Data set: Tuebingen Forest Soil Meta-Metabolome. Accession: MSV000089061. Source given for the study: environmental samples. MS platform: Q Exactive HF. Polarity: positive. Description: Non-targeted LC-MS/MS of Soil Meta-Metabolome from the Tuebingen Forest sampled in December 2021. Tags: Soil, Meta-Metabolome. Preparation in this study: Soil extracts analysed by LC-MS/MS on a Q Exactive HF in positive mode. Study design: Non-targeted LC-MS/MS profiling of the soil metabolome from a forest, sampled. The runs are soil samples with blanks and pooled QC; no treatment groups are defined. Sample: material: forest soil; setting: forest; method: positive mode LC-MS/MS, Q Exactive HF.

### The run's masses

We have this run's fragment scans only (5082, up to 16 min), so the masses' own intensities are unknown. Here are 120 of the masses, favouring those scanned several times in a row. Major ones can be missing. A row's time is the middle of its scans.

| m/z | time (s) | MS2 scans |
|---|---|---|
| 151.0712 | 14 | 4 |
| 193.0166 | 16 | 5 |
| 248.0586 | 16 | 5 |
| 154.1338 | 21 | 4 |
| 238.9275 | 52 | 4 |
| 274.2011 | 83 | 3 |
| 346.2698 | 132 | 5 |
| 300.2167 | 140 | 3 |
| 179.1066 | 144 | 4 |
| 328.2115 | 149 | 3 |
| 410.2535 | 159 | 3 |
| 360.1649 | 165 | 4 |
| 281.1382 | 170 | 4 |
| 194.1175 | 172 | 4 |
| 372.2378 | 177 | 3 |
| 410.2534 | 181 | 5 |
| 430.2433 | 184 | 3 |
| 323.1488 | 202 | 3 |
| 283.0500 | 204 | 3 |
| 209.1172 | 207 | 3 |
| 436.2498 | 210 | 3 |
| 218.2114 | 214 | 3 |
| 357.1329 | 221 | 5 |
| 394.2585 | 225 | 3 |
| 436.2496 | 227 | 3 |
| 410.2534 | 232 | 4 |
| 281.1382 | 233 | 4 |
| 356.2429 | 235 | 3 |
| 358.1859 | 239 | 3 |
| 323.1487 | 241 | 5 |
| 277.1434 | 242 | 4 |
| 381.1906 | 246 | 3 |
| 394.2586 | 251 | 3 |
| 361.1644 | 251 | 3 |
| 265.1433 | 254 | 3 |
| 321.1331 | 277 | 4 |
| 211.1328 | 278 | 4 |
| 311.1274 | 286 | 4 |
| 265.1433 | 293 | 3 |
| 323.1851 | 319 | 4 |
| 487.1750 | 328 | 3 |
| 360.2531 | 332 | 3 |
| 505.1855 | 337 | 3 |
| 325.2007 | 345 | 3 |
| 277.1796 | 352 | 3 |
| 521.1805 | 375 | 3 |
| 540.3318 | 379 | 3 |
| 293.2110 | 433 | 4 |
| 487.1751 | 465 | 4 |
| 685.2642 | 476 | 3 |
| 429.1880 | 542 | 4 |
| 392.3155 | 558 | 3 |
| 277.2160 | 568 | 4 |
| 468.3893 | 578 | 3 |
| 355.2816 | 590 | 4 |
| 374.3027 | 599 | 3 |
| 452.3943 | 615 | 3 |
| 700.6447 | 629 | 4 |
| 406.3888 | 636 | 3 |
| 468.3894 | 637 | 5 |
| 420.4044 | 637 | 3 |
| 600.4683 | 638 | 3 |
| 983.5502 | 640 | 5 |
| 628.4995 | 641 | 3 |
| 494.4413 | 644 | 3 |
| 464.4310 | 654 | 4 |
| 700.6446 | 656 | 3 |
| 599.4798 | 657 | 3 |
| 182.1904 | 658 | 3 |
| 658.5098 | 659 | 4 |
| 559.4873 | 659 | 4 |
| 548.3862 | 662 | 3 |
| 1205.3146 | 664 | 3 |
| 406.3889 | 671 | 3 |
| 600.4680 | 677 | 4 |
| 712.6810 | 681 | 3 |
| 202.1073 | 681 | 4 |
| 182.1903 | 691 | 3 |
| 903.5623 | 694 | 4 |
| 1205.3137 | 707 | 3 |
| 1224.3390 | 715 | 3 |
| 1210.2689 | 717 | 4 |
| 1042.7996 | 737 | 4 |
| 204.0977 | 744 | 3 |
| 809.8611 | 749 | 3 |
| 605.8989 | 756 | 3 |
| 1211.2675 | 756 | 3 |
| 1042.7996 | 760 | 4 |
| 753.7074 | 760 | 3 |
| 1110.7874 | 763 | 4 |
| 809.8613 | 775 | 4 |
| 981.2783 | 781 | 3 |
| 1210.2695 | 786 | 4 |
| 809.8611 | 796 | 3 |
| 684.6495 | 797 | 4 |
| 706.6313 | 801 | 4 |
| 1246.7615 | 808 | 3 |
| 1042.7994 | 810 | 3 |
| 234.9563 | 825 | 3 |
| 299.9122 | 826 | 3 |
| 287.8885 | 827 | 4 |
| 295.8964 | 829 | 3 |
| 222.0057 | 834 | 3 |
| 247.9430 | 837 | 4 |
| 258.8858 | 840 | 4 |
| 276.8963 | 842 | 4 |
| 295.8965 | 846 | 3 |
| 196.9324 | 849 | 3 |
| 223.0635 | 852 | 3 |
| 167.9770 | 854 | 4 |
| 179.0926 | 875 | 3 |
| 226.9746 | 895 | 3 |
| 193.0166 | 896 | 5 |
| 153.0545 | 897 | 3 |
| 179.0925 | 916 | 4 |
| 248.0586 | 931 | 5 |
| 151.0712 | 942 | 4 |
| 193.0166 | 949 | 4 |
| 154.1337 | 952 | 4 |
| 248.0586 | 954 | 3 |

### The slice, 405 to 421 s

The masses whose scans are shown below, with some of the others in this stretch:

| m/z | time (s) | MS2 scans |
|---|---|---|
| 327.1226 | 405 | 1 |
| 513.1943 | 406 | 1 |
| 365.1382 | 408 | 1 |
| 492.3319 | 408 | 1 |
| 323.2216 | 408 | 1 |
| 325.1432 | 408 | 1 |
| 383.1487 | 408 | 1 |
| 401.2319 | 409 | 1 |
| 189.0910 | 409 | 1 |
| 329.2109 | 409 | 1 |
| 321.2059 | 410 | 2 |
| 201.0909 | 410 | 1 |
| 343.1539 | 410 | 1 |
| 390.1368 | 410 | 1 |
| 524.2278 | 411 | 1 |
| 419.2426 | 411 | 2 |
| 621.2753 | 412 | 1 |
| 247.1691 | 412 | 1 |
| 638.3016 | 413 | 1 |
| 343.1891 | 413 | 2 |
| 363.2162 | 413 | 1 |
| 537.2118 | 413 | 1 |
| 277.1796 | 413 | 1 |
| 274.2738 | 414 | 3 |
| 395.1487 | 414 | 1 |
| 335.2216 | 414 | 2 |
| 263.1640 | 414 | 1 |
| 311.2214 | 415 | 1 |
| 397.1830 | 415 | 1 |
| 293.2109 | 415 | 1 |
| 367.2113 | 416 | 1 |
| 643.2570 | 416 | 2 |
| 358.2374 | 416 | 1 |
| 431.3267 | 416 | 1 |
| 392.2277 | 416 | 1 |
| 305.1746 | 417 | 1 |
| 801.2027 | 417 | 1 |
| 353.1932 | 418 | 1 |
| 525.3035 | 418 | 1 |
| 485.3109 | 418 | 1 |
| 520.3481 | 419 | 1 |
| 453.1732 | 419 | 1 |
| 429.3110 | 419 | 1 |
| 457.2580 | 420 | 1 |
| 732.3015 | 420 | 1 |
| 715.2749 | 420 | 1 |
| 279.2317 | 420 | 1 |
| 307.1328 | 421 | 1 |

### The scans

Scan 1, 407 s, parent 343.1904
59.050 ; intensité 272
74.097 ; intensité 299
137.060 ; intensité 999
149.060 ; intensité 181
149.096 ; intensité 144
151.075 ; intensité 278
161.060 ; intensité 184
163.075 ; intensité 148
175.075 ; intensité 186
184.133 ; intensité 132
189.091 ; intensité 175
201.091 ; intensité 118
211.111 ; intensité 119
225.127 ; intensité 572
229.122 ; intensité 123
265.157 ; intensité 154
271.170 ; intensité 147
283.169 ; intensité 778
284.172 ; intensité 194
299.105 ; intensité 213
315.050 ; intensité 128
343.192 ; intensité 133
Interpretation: The ion is C21H27O4+. (p = 1.00).
Peak assignments: 59.050 = C3H7O+ | 137.060 = C8H9O2+ | 149.060 = C9H9O2+ | 151.075 = C9H11O2+ | 161.060 = C10H9O2+ | 163.075 = C10H11O2+ | 175.075 = C11H11O2+ | 189.091 = C12H13O2+ | 201.091 = C13H13O2+ | 211.111 = C15H15O+ | 225.127 = C16H17O+ | 229.122 = C15H17O2+ | 271.170 = C18H23O2+ (loss of C3H4O2) | 283.169 = C19H23O2+ (loss of C2H4O2) | 343.192 = C21H27O4+ (precursor)

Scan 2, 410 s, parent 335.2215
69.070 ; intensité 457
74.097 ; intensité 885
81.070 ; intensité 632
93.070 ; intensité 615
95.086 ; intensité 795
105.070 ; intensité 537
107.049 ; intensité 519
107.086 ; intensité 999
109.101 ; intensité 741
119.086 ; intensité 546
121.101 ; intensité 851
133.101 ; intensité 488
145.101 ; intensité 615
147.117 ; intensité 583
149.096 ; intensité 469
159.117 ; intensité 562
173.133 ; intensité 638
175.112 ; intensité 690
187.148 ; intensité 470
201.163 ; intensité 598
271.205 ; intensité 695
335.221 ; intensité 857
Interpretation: C20H31O4+; most likely C20H30O4 as [M+H]+. No structure assigned. (p = 0.84).
Peak assignments: 69.070 = C5H9+ | 81.070 = C6H9+ | 93.070 = C7H9+ | 95.086 = C7H11+ | 105.070 = C8H9+ | 107.049 = C7H7O+ | 107.086 = C8H11+ | 109.101 = C8H13+ | 119.086 = C9H11+ | 173.133 = C13H17+ | 175.112 = C12H15O+ | 187.148 = C14H19+ | 201.163 = C15H21+ | 271.205 = C19H27O+ (loss of CH2O2 + H2O) | 335.221 = C20H31O4+ (precursor)

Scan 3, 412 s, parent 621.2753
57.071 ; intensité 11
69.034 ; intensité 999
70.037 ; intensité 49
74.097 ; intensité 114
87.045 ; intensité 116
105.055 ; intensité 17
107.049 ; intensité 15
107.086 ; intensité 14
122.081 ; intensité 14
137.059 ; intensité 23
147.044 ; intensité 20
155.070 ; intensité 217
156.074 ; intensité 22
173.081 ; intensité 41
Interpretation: Likely CC(O)CC(=O)OC(C)CC(=O)OC(C)CC(=O)OC(C)CC(=O)OC(C)CC(=O)OC(C)CC(=O)OC(C)CC(=O)O (C28H44O15, [M+H]+). (p = 0.74). Likely class: Carboxylic acids and derivatives.
Candidates for C28H44O15 [M+H]+, with the chance of each: CC(O)CC(=O)OC(C)CC(=O)OC(C)CC(=O)OC(C)CC(=O)OC(C)CC(=O)OC(C)CC(=O)OC(C)CC(=O)O: 0.74 | not listed: 0.26
Peak assignments: 69.034 = C4H5O+ | 87.045 = C4H7O2+ | 155.070 = C8H11O3+ | 173.081 = C8H13O4+

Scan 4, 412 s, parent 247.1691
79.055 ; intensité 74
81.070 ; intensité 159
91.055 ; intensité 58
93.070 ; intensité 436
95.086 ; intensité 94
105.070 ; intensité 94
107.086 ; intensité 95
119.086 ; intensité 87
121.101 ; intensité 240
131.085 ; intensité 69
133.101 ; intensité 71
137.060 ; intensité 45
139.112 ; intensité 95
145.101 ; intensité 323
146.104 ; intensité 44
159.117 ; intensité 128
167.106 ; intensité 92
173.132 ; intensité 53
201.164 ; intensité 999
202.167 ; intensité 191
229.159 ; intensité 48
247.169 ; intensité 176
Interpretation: The ion is C16H23O2+. (p = 1.00).
Peak assignments: 79.055 = C6H7+ | 81.070 = C6H9+ | 91.055 = C7H7+ | 93.070 = C7H9+ | 95.086 = C7H11+ | 105.070 = C8H9+ | 107.086 = C8H11+ | 119.086 = C9H11+ | 137.060 = C8H9O2+ | 139.112 = C9H15O+ | 167.106 = C10H15O2+ (loss of C6H8) | 173.132 = C13H17+ (loss of C3H6O2) | 201.164 = C15H21+ (loss of CH2O2) | 229.159 = C16H21O+ (loss of H2O) | 247.169 = C16H23O2+ (precursor)

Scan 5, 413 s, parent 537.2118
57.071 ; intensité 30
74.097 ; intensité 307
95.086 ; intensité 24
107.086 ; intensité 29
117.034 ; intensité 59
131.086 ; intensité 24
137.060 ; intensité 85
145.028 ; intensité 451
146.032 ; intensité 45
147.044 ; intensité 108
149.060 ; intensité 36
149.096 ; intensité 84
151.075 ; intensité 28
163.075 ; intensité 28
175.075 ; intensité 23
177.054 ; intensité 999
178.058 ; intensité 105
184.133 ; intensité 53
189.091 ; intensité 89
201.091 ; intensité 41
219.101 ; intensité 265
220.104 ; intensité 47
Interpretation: The ion is C30H33O9+. (p = 1.00).
Peak assignments: 117.034 = C8H5O+ | 137.060 = C8H9O2+ | 145.028 = C9H5O2+ | 147.044 = C9H7O2+ | 177.054 = C10H9O3+ | 189.091 = C12H13O2+ | 201.091 = C13H13O2+ | 219.101 = C13H15O3+

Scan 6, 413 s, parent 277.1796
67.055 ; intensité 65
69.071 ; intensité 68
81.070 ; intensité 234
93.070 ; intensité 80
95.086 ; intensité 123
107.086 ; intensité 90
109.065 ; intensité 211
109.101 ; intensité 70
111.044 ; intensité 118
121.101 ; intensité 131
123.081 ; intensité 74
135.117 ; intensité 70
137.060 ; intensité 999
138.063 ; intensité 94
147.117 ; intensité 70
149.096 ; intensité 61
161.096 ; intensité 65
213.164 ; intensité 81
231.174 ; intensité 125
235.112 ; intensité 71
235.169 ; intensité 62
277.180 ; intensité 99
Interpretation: The ion is C17H25O3+. (p = 1.00).
Peak assignments: 67.055 = C5H7+ | 69.071 = C5H9+ | 81.070 = C6H9+ | 93.070 = C7H9+ | 95.086 = C7H11+ | 107.086 = C8H11+ | 109.065 = C7H9O+ | 109.101 = C8H13+ | 111.044 = C6H7O2+ | 123.081 = C8H11O+ | 135.117 = C10H15+ | 137.060 = C8H9O2+ | 161.096 = C11H13O+ | 213.164 = C16H21+ (loss of CH2O2 + H2O) | 231.174 = C16H23O+ (loss of CH2O2) | 235.169 = C15H23O2+ (loss of C2H2O) | 277.180 = C17H25O3+ (precursor)

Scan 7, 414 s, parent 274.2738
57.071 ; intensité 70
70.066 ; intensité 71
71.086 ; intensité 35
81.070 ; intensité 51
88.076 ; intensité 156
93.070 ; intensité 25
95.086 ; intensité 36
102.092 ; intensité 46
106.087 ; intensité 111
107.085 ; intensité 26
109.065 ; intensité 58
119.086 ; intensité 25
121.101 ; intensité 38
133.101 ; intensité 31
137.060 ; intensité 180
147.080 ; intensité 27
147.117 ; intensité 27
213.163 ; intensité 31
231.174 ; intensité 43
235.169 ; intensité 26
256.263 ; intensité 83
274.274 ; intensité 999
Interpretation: The ion is C16H36NO2+. (p = 1.00).
Peak assignments: 57.071 = C4H9+ | 71.086 = C5H11+ | 81.070 = C6H9+ | 93.070 = C7H9+ | 95.086 = C7H11+ | 107.085 = C8H11+ | 256.263 = C16H34NO+ (loss of H2O) | 274.274 = C16H36NO2+ (precursor)

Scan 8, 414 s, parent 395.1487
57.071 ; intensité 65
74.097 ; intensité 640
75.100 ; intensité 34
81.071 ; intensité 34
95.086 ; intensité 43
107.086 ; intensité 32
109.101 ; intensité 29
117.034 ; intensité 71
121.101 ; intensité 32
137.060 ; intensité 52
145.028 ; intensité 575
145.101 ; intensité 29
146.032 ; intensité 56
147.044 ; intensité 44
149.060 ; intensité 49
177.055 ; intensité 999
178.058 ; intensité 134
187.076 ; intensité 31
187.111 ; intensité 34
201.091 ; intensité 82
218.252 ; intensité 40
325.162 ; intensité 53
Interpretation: C23H23O6+; most likely C23H22O6 as [M+H]+. No structure assigned. (p = 0.75). Likely class: Cinnamic acids and derivatives.
Peak assignments: 57.071 = C4H9+ | 95.086 = C7H11+ | 117.034 = C8H5O+ | 137.060 = C8H9O2+ | 145.028 = C9H5O2+ | 147.044 = C9H7O2+ | 149.060 = C9H9O2+ | 177.055 = C10H9O3+ | 201.091 = C13H13O2+

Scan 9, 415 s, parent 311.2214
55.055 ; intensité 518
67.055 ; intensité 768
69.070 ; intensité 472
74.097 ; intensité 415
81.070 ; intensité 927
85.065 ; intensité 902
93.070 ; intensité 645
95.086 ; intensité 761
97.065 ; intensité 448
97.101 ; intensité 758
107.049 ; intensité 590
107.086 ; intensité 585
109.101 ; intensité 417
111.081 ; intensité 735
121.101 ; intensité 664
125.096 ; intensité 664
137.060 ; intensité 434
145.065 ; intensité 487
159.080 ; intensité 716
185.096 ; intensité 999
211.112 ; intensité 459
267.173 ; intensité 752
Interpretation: The ion is C18H31O4+. (p = 1.00).
Peak assignments: 55.055 = C4H7+ | 67.055 = C5H7+ | 69.070 = C5H9+ | 81.070 = C6H9+ | 85.065 = C5H9O+ | 93.070 = C7H9+ | 95.086 = C7H11+ | 97.065 = C6H9O+ | 97.101 = C7H13+ | 107.049 = C7H7O+ | 107.086 = C8H11+ | 109.101 = C8H13+ | 111.081 = C7H11O+ | 125.096 = C8H13O+ | 137.060 = C8H9O2+ | 145.065 = C10H9O+ | 159.080 = C11H11O+

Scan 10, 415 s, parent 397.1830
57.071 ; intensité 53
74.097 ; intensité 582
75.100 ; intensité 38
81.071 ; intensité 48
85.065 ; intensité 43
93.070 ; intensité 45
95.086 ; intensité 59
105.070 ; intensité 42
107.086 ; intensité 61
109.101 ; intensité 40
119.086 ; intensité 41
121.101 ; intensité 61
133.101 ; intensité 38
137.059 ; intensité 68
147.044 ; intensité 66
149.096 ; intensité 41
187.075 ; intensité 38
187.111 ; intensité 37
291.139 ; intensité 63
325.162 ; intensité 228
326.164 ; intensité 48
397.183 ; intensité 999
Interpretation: Best ion formula, uncertain: C18H30NaO8+. This spectrum alone may not be enough to confirm it.

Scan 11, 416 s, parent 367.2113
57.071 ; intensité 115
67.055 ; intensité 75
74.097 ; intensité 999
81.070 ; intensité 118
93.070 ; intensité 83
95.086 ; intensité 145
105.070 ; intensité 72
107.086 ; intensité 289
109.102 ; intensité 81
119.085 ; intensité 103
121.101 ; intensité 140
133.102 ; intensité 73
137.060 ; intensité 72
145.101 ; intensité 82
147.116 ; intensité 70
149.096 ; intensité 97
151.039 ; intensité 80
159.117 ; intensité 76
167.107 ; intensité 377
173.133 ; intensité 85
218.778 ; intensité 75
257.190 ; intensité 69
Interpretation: C20H31O6+; most likely C20H30O6 as [M+H]+. No structure assigned. (p = 0.81).
Peak assignments: 57.071 = C4H9+ | 67.055 = C5H7+ | 81.070 = C6H9+ | 93.070 = C7H9+ | 95.086 = C7H11+ | 105.070 = C8H9+ | 107.086 = C8H11+ | 109.102 = C8H13+ | 119.085 = C9H11+ | 137.060 = C8H9O2+ | 151.039 = C8H7O3+ | 167.107 = C10H15O2+ | 173.133 = C13H17+ | 257.190 = C18H25O+

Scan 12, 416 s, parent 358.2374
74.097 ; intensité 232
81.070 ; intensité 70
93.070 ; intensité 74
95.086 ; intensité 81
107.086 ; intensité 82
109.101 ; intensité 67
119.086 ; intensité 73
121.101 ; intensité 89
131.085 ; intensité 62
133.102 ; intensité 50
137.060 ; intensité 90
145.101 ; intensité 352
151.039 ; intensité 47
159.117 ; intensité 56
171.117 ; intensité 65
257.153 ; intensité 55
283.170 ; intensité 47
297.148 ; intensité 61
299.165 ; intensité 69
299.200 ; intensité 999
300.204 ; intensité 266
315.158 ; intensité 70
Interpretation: Best ion formula, uncertain: C22H32NO3+. (p = 0.88).
Peak assignments: 74.097 = C4H12N+ | 81.070 = C6H9+ | 93.070 = C7H9+ | 95.086 = C7H11+ | 107.086 = C8H11+ | 109.101 = C8H13+ | 119.086 = C9H11+ | 137.060 = C8H9O2+ | 151.039 = C8H7O3+ | 171.117 = C13H15+ | 257.153 = C17H21O2+ | 283.170 = C19H23O2+ (loss of C3H9NO) | 299.165 = C19H23O3+ (loss of C3H9N) | 299.200 = C20H27O2+ (loss of C2H5NO)

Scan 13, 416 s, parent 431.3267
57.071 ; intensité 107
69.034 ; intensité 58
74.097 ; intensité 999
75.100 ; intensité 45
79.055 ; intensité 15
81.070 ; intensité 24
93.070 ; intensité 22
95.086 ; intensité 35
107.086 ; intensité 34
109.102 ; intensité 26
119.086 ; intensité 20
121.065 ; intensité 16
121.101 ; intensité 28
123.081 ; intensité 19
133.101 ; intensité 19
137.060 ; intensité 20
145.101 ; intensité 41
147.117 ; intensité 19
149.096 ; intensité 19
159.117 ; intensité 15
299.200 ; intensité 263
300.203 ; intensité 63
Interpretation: Tentative formulas, best first: C26H43N2O3+, score 0.58. Top candidate: [M+H]+ of C26H42N2O3. If C26H43N2O3+: fragments: 299.200 C20H27O2+, 74.097 C4H12N+, 69.034 C4H5O+, 57.071 C4H9+. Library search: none.

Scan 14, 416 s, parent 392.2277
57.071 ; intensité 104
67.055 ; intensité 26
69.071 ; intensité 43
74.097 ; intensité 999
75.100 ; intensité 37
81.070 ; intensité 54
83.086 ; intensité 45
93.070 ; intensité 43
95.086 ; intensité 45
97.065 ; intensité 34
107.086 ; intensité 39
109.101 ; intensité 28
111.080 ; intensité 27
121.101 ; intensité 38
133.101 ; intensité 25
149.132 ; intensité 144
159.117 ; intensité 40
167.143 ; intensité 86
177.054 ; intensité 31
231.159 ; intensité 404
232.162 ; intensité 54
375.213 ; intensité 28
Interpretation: Tentative formulas, best first: C18H34NO8+, score 0.79. If C18H34NO8+: assigned product ions: 231.159 C12H23O4+, 167.143 C11H19O+, 149.132 C11H17+, 95.086 C7H11+, 93.070 C7H9+, 83.086 C6H11+, 81.070 C6H9+, 69.071 C5H9+, 57.071 C4H9+. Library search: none.

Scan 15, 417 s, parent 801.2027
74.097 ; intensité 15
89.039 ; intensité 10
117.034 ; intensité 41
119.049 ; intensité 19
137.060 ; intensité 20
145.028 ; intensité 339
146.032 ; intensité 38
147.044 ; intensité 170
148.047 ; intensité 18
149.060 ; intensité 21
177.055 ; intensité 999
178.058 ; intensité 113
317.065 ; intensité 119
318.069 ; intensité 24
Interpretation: [M+H]+ of C41H36O17; a weak lead is COc1cc(C=CC(=O)OCC2OC(Oc3c(-c4ccc(O)c(OC)c4)oc4cc(O)cc(O)c4c3=O)C(O)C(OC(=O)C=Cc3ccc(O)cc3)C2O)ccc1O or something close to it. (p = 0.52). Likely class: Flavonoids.
Candidates for C41H36O17 [M+H]+, with the chance of each: COc1cc(C=CC(=O)OCC2OC(Oc3c(-c4ccc(O)c(OC)c4)oc4cc(O)cc(O)c4c3=O)C(O)C(OC(=O)C=Cc3ccc(O)cc3)C2O)ccc1O: 0.25 | not listed: 0.75
Peak assignments: 117.034 = C8H5O+ | 145.028 = C9H5O2+ | 147.044 = C9H7O2+ | 177.055 = C10H9O3+ | 317.065 = C16H13O7+

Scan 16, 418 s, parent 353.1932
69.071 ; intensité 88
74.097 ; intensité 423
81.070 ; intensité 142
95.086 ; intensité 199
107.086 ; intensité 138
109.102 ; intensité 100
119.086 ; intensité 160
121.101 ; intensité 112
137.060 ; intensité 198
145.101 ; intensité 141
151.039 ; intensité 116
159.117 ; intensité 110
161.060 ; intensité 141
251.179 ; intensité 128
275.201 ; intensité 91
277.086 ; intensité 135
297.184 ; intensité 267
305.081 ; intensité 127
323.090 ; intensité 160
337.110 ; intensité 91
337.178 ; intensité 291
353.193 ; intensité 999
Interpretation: Best ion formula, uncertain: C17H30NaO6+. This spectrum alone may not be enough to confirm it. (p = 0.61).
Peak assignments: 69.071 = C5H9+ | 81.070 = C6H9+ | 95.086 = C7H11+ | 107.086 = C8H11+ | 109.102 = C8H13+ | 119.086 = C9H11+ | 137.060 = C8H9O2+ | 151.039 = C8H7O3+ | 161.060 = C10H9O2+ | 353.193 = C17H30NaO6+ (precursor)

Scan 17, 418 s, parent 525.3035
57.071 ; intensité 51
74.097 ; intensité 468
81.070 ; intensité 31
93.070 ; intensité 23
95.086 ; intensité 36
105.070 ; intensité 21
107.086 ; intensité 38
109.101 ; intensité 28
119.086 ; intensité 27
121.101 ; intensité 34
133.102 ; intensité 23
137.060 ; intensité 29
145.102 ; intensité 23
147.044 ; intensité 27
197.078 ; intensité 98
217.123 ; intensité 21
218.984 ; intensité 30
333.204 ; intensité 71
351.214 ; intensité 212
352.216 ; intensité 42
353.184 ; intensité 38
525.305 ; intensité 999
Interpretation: By mass alone: 109.101 C8H13+, 107.086 C8H11+, 95.086 C7H11+, 81.070 C6H9+, 74.097 C4H12N+. No confident formula. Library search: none.

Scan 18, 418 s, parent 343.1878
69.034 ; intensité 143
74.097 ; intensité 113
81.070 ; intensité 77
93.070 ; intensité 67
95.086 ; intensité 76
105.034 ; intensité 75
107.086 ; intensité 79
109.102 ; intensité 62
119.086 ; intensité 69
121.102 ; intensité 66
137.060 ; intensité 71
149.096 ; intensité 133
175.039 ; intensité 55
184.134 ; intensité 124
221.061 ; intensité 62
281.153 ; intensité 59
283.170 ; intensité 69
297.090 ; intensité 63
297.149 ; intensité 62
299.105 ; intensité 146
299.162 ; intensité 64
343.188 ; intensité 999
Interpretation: Best ion formula, uncertain: C19H28NaO4+. This ion alone may not settle the call. (p = 0.88).
Peak assignments: 69.034 = C4H5O+ | 81.070 = C6H9+ | 93.070 = C7H9+ | 95.086 = C7H11+ | 105.034 = C7H5O+ | 107.086 = C8H11+ | 109.102 = C8H13+ | 119.086 = C9H11+ | 137.060 = C8H9O2+ | 175.039 = C10H7O3+ | 283.170 = C19H23O2+ | 299.162 = C17H24NaO3+ (loss of C2H4O) | 343.188 = C19H28NaO4+ (precursor)

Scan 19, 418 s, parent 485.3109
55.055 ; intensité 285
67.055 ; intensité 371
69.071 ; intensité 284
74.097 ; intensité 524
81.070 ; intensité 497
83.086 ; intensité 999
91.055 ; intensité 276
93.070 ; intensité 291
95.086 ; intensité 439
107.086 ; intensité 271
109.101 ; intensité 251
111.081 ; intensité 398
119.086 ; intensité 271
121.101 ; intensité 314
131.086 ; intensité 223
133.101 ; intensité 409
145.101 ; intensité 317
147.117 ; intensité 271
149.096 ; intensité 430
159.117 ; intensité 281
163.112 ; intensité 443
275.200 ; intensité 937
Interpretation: C26H45O8+; most likely C26H44O8 as [M+H]+. No structure assigned. (p = 0.85).
Peak assignments: 55.055 = C4H7+ | 67.055 = C5H7+ | 69.071 = C5H9+ | 81.070 = C6H9+ | 83.086 = C6H11+ | 91.055 = C7H7+ | 93.070 = C7H9+ | 95.086 = C7H11+ | 107.086 = C8H11+ | 109.101 = C8H13+ | 111.081 = C7H11O+ | 119.086 = C9H11+ | 163.112 = C11H15O+ | 275.200 = C18H27O2+

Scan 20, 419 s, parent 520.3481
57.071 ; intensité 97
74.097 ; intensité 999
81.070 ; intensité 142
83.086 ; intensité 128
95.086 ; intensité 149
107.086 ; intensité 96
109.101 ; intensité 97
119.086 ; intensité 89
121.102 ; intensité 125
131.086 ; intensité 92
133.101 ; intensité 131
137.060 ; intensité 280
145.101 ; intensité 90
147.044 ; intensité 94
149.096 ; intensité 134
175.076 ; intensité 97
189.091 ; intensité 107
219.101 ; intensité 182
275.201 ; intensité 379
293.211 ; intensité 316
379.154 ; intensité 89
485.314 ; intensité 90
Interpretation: By mass alone: 119.086 C9H11+, 109.101 C8H13+, 107.086 C8H11+, 95.086 C7H11+, 83.086 C6H11+, 81.070 C6H9+, 74.097 C4H12N+. No confident formula. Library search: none.

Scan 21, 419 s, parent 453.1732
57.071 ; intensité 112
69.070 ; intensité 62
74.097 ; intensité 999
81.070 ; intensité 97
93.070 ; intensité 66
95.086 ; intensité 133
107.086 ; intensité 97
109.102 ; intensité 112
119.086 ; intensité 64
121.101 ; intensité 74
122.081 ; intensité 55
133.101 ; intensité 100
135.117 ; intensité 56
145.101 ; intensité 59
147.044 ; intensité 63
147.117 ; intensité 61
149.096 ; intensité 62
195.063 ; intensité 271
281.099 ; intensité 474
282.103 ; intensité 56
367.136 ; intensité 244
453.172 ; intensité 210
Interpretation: C20H30NaO10+; most likely C20H30O10 as [M+Na]+. No structure assigned. (p = 0.90).
Candidates for C20H30O10 [M+Na]+, with the chance of each: CC1CC(=O)OC(C)CC(=O)OC(C)CC(=O)OC(C)CC(=O)OC(C)CC(=O)O1: 0.27 | CCC1OC(=O)C(CC)OC(=O)C(CC)OC(=O)C(CC)OC(=O)C(CC)OC1=O: 0.10 | not listed: 0.63
Peak assignments: 57.071 = C4H9+ | 69.070 = C5H9+ | 81.070 = C6H9+ | 93.070 = C7H9+ | 95.086 = C7H11+ | 107.086 = C8H11+ | 109.102 = C8H13+ | 119.086 = C9H11+ | 135.117 = C10H15+ | 147.044 = C9H7O2+ | 195.063 = C8H12NaO4+ | 281.099 = C12H18NaO6+ | 367.136 = C16H24NaO8+ (loss of C4H6O2) | 453.172 = C20H30NaO10+ (precursor)

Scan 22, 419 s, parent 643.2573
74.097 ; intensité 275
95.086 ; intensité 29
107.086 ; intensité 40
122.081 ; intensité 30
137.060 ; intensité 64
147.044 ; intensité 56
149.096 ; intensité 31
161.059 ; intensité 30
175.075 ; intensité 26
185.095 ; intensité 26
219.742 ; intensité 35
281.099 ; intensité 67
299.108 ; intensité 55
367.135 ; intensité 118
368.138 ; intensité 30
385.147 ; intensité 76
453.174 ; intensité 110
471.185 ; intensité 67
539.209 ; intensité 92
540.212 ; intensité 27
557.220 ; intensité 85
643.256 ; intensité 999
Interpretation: Appears at about the same time as scan 3, and together they fit one molecule, C28H44O15, as [M+H]+ there and [M+Na]+ here. So this ion is probably C28H44NaO15+.
Peak assignments: 95.086 = C7H11+ | 107.086 = C8H11+ | 137.060 = C8H9O2+ | 147.044 = C9H7O2+ | 161.059 = C10H9O2+ | 175.075 = C11H11O2+ | 281.099 = C12H18NaO6+ | 385.147 = C16H26NaO9+ | 453.174 = C20H30NaO10+ | 471.185 = C20H32NaO11+ | 557.220 = C24H38NaO13+ (loss of C4H6O2) | 643.256 = C28H44NaO15+ (precursor)

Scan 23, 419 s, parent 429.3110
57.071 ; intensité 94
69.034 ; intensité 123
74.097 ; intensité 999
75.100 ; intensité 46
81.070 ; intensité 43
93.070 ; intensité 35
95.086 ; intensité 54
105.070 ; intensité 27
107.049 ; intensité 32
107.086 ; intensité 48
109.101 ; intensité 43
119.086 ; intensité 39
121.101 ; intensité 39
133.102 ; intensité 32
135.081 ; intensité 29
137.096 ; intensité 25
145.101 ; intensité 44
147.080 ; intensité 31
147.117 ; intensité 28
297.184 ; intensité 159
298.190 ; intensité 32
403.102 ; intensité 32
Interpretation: Tentative formulas, best first: C26H41N2O3+, score 0.53. Top candidate: [M+H]+ of C26H40N2O3. If C26H41N2O3+: assigned product ions: 297.184 C20H25O2+, 109.101 C8H13+, 107.086 C8H11+, 95.086 C7H11+, 81.070 C6H9+, 74.097 C4H12N+, 69.034 C4H5O+, 57.071 C4H9+. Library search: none.

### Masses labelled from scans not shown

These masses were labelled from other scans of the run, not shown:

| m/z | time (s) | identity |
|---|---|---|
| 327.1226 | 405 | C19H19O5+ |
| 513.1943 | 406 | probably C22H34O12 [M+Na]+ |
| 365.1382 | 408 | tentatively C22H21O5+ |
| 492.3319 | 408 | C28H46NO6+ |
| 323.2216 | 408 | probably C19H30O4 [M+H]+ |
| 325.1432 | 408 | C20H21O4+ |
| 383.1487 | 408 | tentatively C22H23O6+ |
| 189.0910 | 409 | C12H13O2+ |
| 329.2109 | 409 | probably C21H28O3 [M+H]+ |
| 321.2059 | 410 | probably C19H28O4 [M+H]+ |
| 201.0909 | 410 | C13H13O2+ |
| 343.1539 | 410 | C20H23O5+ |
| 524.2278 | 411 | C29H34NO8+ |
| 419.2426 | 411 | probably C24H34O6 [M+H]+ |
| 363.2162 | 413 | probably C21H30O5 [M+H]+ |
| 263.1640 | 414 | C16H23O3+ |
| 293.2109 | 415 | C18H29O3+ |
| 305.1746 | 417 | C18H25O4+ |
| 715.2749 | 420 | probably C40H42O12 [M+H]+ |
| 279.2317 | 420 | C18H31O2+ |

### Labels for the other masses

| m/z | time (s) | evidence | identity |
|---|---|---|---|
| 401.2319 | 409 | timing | probably [M+H-H2O]+ of the molecule that gives 419.2426 (C24H34O6) |
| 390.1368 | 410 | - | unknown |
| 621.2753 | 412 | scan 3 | likely CC(O)CC(=O)OC(C)CC(=O)OC(C)CC(=O)OC(C)CC(=O)OC(C)CC(=O)OC(C)CC(=O)OC(C)CC(=O)O, C28H44O15 [M+H]+, usually a lab contaminant |
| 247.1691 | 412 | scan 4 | C16H23O2+ |
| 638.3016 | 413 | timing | probably [M+NH4]+ of the molecule that gives 621.2753 (C28H44O15), usually a lab contaminant |
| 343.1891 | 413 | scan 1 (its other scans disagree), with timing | C21H27O4+, though it may just be [M+Na]+ of the molecule that gives 321.2059 (C19H28O4) |
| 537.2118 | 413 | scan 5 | C30H33O9+ |
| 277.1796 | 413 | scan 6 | C17H25O3+ |
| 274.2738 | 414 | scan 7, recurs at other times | C16H36NO2+ (perhaps background, or a peak's tail) |
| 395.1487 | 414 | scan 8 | probably C23H22O6 [M+H]+ |
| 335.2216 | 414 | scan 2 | probably C20H30O4 [M+H]+ |
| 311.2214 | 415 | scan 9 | C18H31O4+ |
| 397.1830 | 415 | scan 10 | tentatively C18H30NaO8+ |
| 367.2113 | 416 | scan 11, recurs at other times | probably C20H30O6 [M+H]+ (perhaps background, or a peak's tail) |
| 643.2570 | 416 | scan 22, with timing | probably [M+Na]+ of the molecule that gives 621.2753 (C28H44O15), usually a lab contaminant |
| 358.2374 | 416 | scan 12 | tentatively C22H32NO3+ |
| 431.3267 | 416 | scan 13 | unknown |
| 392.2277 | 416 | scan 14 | unknown |
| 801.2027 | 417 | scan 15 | tentatively COc1cc(C=CC(=O)OCC2OC(Oc3c(-c4ccc(O)c(OC)c4)oc4cc(O)cc(O)c4c3=O)C(O)C(OC(=O)C=Cc3ccc(O)cc3)C2O)ccc1O or an isomer, C41H36O17 [M+H]+ |
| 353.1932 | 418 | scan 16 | tentatively C17H30NaO6+ |
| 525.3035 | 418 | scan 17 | unknown |
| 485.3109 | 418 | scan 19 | probably C26H44O8 [M+H]+ |
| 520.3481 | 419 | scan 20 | unknown |
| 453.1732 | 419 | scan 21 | probably C20H30O10 [M+Na]+ |
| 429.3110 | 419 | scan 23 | unknown |
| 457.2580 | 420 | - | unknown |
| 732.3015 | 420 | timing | probably [M+NH4]+ of the molecule that gives 715.2749 (C40H42O12) |
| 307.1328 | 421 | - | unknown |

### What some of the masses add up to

- At 411 s, 2 masses probably come from one molecule, C24H34O6: 419.2426 [M+H]+ and 401.2319 [M+H-H2O]+.
- At 412 s, 3 masses probably come from one molecule, likely CC(O)CC(=O)OC(C)CC(=O)OC(C)CC(=O)OC(C)CC(=O)OC(C)CC(=O)OC(C)CC(=O)OC(C)CC(=O)O (C28H44O15), usually a lab contaminant: 621.2753 [M+H]+, 643.2570 [M+Na]+ and 638.3016 [M+NH4]+.
- At 420 s, 2 masses probably come from one molecule, C40H42O12: 715.2749 [M+H]+ and 732.3015 [M+NH4]+.